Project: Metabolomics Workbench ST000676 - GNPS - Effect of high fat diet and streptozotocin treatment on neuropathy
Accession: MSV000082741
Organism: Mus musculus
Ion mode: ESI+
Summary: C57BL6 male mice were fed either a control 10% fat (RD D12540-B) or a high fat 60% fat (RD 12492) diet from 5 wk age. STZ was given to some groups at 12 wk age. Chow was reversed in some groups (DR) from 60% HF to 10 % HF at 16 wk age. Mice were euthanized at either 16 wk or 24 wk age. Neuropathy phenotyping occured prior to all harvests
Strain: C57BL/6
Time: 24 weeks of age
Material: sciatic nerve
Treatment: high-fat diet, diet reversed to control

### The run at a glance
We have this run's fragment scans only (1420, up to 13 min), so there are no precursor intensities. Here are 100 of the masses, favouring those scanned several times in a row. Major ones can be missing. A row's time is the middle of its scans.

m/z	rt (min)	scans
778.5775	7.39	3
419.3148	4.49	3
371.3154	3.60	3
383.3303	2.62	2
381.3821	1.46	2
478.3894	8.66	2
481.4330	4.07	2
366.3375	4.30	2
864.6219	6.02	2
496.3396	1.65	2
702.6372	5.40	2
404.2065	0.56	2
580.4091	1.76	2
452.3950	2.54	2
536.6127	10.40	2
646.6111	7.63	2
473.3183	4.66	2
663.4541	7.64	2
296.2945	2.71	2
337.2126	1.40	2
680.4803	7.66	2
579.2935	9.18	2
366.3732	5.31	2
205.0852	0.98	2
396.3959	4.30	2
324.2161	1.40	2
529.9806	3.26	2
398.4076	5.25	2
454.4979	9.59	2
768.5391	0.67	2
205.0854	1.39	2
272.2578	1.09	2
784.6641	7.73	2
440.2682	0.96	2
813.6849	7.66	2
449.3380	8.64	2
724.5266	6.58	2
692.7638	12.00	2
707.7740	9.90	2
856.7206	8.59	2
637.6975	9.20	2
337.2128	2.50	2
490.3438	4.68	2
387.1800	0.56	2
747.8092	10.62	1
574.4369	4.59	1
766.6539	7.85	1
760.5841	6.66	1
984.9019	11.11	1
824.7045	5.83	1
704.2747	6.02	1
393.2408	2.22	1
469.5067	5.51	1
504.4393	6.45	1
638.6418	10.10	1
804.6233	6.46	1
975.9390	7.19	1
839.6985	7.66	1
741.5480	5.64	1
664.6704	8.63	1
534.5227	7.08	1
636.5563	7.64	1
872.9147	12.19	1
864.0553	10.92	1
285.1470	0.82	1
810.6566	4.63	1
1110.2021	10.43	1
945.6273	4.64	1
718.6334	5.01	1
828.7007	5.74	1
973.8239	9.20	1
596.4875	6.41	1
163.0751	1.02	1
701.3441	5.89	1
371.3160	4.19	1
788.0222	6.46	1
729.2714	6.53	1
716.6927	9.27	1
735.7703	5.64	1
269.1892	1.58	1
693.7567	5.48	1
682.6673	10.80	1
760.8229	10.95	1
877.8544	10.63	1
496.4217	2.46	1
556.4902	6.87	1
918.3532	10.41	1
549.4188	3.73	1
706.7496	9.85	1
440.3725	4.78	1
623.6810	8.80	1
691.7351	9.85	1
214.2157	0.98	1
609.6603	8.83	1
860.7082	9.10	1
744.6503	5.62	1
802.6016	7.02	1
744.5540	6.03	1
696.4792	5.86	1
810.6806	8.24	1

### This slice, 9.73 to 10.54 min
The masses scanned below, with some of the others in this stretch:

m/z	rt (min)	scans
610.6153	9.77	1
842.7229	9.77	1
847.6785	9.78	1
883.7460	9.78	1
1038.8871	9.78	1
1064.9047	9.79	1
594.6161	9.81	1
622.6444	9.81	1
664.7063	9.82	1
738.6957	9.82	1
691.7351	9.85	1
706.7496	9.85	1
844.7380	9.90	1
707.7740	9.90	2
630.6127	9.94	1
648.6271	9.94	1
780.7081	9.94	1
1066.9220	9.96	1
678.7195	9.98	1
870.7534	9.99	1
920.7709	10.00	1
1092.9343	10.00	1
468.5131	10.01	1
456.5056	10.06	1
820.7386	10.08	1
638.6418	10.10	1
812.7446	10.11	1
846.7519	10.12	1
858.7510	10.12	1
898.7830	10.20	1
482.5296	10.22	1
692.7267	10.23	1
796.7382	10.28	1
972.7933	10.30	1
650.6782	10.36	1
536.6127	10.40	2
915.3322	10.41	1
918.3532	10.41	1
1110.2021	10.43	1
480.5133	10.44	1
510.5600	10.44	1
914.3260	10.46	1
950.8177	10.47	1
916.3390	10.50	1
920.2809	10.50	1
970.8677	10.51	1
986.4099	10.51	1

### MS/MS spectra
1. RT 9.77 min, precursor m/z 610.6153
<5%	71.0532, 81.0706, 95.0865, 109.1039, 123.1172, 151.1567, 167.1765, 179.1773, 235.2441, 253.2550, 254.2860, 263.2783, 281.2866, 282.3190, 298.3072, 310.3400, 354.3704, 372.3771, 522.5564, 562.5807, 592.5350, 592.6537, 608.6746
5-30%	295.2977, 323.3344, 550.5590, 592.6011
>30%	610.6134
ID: Tentative composition C39H80NO3+. A better scan would help confirm this.

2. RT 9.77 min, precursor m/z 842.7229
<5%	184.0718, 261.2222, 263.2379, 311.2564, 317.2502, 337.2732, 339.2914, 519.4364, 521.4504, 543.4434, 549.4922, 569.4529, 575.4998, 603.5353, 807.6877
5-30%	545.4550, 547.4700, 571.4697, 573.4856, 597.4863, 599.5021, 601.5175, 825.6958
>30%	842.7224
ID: Lipid: TG 50:5 (C53H92O6, [M+NH4]+).
Peak formulas, by exact mass: 842.7224 C53H96NO6+ (precursor) | 825.6958 C53H93O6+ loss of NH3 | 807.6877 C53H91O5+ loss of H2O + NH3 | 603.5353 C39H71O4+ | 601.5175 C39H69O4+ | 599.5021 C39H67O4+ | 597.4863 C39H65O4+ | 575.4998 C37H67O4+ | 573.4856 C37H65O4+ | 571.4697 C37H63O4+ | 569.4529 C37H61O4+ | 547.4700 C35H63O4+ | 545.4550 C35H61O4+ | 543.4434 C35H59O4+ | 337.2732 C21H37O3+ | 311.2564 C19H35O3+ | 261.2222 C18H29O+

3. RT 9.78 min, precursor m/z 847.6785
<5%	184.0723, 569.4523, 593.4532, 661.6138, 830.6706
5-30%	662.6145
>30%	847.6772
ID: Comes out with scan 2, and the two masses fit one molecule, C53H92O6, as [M+NH4]+ there and [M+Na]+ here. So this ion is probably C53H92NaO6+.

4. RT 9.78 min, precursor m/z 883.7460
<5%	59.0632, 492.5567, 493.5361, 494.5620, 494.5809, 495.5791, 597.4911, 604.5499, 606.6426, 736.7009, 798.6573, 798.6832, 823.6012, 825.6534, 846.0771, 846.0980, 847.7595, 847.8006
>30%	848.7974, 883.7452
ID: Ion formula C55H99N2O6+; adduct and structure open. Another ion of the same compound would help confirm this.

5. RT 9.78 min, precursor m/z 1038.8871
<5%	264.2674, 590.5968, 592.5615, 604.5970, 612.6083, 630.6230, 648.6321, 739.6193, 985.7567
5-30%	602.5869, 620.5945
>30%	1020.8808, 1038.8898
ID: Ion C62H120NO10+, likely [M+H]+ of C62H119NO10; structure open. Estimated probability 0.98. Likely class: Sphingolipids.
Peak formulas, by exact mass: 1038.8898 C62H120NO10+ (precursor) | 1020.8808 C62H118NO9+ loss of H2O | 620.5945 C40H78NO3+ | 602.5869 C40H76NO2+

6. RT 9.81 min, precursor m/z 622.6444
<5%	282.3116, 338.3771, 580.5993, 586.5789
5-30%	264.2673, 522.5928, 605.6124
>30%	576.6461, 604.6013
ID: Likely inorganic or metal-containing ion. Estimated probability 0.80.

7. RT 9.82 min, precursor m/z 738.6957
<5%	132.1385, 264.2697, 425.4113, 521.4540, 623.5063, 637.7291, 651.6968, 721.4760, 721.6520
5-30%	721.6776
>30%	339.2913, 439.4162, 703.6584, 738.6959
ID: Ion formula C46H92NO5+; adduct and structure open. Estimated probability 1.00. Likely class: Glycerolipids.
Peak formulas, by exact mass: 738.6959 C46H92NO5+ (precursor) | 703.6584 C46H87O4+ loss of H2O + NH3 | 439.4162 C28H55O3+ | 264.2697 C18H34N+

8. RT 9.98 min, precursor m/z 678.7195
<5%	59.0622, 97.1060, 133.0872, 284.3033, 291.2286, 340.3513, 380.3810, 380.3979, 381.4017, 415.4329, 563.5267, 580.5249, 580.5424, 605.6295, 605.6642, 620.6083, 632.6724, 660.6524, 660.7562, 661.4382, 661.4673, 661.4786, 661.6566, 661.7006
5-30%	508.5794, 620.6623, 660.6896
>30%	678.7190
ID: Likely inorganic or metal-containing ion. Estimated probability 0.80.

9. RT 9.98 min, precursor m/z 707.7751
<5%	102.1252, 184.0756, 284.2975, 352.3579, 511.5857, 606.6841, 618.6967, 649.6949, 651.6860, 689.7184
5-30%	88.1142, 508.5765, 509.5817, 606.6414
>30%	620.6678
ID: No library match. Tentative formulas, best first: C47H99N2O+, score 0.19.

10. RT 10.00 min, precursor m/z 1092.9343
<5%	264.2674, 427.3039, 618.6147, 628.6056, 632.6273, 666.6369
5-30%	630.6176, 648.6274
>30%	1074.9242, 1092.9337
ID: Ion C66H126NO10+, likely [M+H]+ of C66H125NO10; structure open. Estimated probability 0.99. Likely class: Sphingolipids.
Chance of each structure for C66H125NO10 [M+H]+: CCCCCCC=CCCCCCCCCCC(=O)OC1C(OCC(NC(=O)C(O)CCCCCCCCCCCCCCCCCCCCCC)C(O)C=CCCCCCCCCCCCCC)OC(CO)C(O)C1O: 15% | none of these: 85%
Peak formulas, by exact mass: 1092.9337 C66H126NO10+ (precursor) | 1074.9242 C66H124NO9+ loss of H2O | 648.6274 C42H82NO3+ | 630.6176 C42H80NO2+

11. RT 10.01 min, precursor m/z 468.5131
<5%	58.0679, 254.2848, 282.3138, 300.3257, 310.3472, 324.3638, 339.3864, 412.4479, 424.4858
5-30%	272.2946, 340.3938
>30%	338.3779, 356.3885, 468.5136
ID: Ion C31H66NO+, likely [M]+ of C31H66NO; structure open. Estimated probability 0.74. Likely class: Organonitrogen compounds.
Peak formulas, by exact mass: 468.5136 C31H66NO+ (precursor) | 424.4858 C29H62N+ loss of C2H4O | 356.3885 C23H50NO+ | 340.3938 C23H50N+ | 338.3779 C23H48N+ | 272.2946 C17H38NO+

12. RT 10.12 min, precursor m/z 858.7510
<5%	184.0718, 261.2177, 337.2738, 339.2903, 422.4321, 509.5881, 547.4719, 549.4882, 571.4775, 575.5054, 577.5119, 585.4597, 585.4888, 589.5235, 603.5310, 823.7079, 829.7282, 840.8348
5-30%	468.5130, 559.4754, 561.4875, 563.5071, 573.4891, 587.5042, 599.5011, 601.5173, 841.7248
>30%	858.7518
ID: Ion formula C54H100NO6+; adduct and structure open. Estimated probability 0.96. Likely class: Glycerolipids. A better scan would help confirm this.
Peak formulas, by exact mass: 858.7518 C54H100NO6+ (precursor) | 841.7248 C54H97O6+ loss of NH3 | 829.7282 C53H97O6+ loss of CH3N | 603.5310 C39H71O4+ | 601.5173 C39H69O4+ | 599.5011 C39H67O4+ | 587.5042 C38H67O4+ | 585.4888 C38H65O4+ | 575.5054 C37H67O4+ | 573.4891 C37H65O4+ | 561.4875 C36H65O4+ | 559.4754 C36H63O4+ | 549.4882 C35H65O4+ | 547.4719 C35H63O4+ | 468.5130 C31H66NO+ | 339.2903 C21H39O3+ | 337.2738 C21H37O3+

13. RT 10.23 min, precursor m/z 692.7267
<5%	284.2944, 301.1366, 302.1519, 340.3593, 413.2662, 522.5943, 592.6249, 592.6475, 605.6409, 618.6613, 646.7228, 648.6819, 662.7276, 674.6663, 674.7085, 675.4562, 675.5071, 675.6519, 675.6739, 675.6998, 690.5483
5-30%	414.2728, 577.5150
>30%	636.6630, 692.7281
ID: Likely inorganic or metal-containing ion. Estimated probability 0.80.

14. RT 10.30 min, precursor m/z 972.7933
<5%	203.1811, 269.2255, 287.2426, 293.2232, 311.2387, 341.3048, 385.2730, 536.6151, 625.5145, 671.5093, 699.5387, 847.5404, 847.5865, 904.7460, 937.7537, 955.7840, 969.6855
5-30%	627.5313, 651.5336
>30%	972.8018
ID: Ion formula C63H106NO6+; adduct and structure open. Estimated probability 1.00. Likely class: Glycerolipids.
Peak formulas, by exact mass: 972.8018 C63H106NO6+ (precursor) | 699.5387 C47H71O4+ | 671.5093 C41H69NO6+• | 651.5336 C43H71O4+ | 627.5313 C41H71O4+ | 536.6151 C37H78N+ | 385.2730 C25H37O3+ | 341.3048 C21H41O3+ | 311.2387 C22H31O+

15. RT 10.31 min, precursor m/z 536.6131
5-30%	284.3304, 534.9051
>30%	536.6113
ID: Ion C37H78N+, likely [M]+ of C37H78N; structure open.

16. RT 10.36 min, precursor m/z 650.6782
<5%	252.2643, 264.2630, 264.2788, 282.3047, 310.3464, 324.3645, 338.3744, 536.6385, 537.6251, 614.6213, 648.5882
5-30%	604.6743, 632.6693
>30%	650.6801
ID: Likely inorganic or metal-containing ion. Estimated probability 0.80.

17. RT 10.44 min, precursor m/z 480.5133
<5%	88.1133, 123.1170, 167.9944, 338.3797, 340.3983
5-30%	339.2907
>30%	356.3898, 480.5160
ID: Tentative composition C32H66NO+. Estimated probability 0.66.
Peak formulas, by exact mass: 480.5160 C32H66NO+ (precursor) | 356.3898 C23H50NO+ | 338.3797 C23H48N+

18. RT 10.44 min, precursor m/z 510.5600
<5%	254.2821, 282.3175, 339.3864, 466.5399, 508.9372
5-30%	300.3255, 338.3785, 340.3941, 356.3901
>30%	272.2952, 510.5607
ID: Ion C34H72NO+, likely [M]+ of C34H72NO; structure open. Estimated probability 0.77.
Chance of each structure for C34H72NO [M]+: CCCCCCCCCCCCCCCCC[N+](CCO)(CCCC)CCCCCCCCCCC (in silico): 14% | none of these: 86%
Peak formulas, by exact mass: 510.5607 C34H72NO+ (precursor) | 356.3901 C23H50NO+ | 340.3941 C23H50N+ | 338.3785 C23H48N+ | 300.3255 C19H42NO+ | 272.2952 C17H38NO+

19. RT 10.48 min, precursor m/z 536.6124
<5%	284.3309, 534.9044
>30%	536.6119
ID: Ion C37H78N+, likely [M]+ of C37H78N; structure open.

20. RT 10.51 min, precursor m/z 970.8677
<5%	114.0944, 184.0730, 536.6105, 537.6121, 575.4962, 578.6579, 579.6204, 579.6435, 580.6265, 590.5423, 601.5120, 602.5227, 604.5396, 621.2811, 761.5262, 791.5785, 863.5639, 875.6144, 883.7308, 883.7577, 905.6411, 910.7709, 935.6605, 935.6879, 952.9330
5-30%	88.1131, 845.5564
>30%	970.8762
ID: Tentative composition C62H114NO6+. The selected precursor is its M+2 isotope peak.

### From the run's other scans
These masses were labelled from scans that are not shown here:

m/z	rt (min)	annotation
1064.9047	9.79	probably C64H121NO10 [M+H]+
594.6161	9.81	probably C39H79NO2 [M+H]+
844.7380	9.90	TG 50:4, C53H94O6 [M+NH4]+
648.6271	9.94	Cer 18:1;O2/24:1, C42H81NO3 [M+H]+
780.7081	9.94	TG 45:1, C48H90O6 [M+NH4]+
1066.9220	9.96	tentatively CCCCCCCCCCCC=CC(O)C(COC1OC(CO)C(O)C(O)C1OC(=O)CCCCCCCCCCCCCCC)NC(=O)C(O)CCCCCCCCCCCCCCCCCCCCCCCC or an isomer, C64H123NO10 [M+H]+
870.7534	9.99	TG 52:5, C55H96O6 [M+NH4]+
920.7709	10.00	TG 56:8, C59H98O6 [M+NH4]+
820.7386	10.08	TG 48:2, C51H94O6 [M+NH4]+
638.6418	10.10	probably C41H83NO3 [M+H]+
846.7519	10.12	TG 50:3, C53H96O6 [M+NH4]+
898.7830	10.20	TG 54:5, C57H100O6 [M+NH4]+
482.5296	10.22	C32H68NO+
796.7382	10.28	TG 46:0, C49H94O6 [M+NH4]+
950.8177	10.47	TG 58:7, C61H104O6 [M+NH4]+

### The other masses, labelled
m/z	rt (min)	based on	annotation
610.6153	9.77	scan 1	tentatively C39H80NO3+
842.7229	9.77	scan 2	TG 50:5, C53H92O6 [M+NH4]+
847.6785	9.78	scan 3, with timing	probably [M+Na]+ of the molecule that gives 842.7229 (TG 50:5)
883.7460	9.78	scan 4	probably C55H99N2O6+
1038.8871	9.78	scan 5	probably C62H119NO10 [M+H]+
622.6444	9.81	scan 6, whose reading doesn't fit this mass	no label
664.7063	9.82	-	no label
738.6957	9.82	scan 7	C46H92NO5+
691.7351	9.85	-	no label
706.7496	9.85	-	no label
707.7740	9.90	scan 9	no label
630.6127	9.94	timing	probably [M+H-H2O]+ of the molecule that gives 648.6271 (Cer 18:1;O2/24:1)
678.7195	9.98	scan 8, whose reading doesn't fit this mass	no label
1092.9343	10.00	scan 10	probably C66H125NO10 [M+H]+
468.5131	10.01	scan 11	probably C31H66NO [M]+
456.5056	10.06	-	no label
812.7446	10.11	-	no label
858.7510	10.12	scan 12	probably C54H100NO6+
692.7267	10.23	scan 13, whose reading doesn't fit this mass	no label
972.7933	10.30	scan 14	C63H106NO6+
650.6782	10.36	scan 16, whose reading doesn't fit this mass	no label
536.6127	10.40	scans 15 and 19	probably C37H78N [M]+
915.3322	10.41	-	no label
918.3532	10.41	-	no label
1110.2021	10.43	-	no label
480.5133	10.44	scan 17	tentatively C32H66NO+
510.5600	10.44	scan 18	probably C34H72NO [M]+
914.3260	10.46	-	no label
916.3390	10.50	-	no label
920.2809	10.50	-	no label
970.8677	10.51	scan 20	perhaps an isotope peak of C62H114NO6+
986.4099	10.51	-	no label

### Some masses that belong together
- At 9.77 min, 2 masses probably come from one molecule, TG 50:5 (C53H92O6): 842.7229 [M+NH4]+ and 847.6785 [M+Na]+.
- At 9.94 min, 2 masses probably come from one molecule, Cer 18:1;O2/24:1 (C42H81NO3): 648.6271 [M+H]+ and 630.6127 [M+H-H2O]+.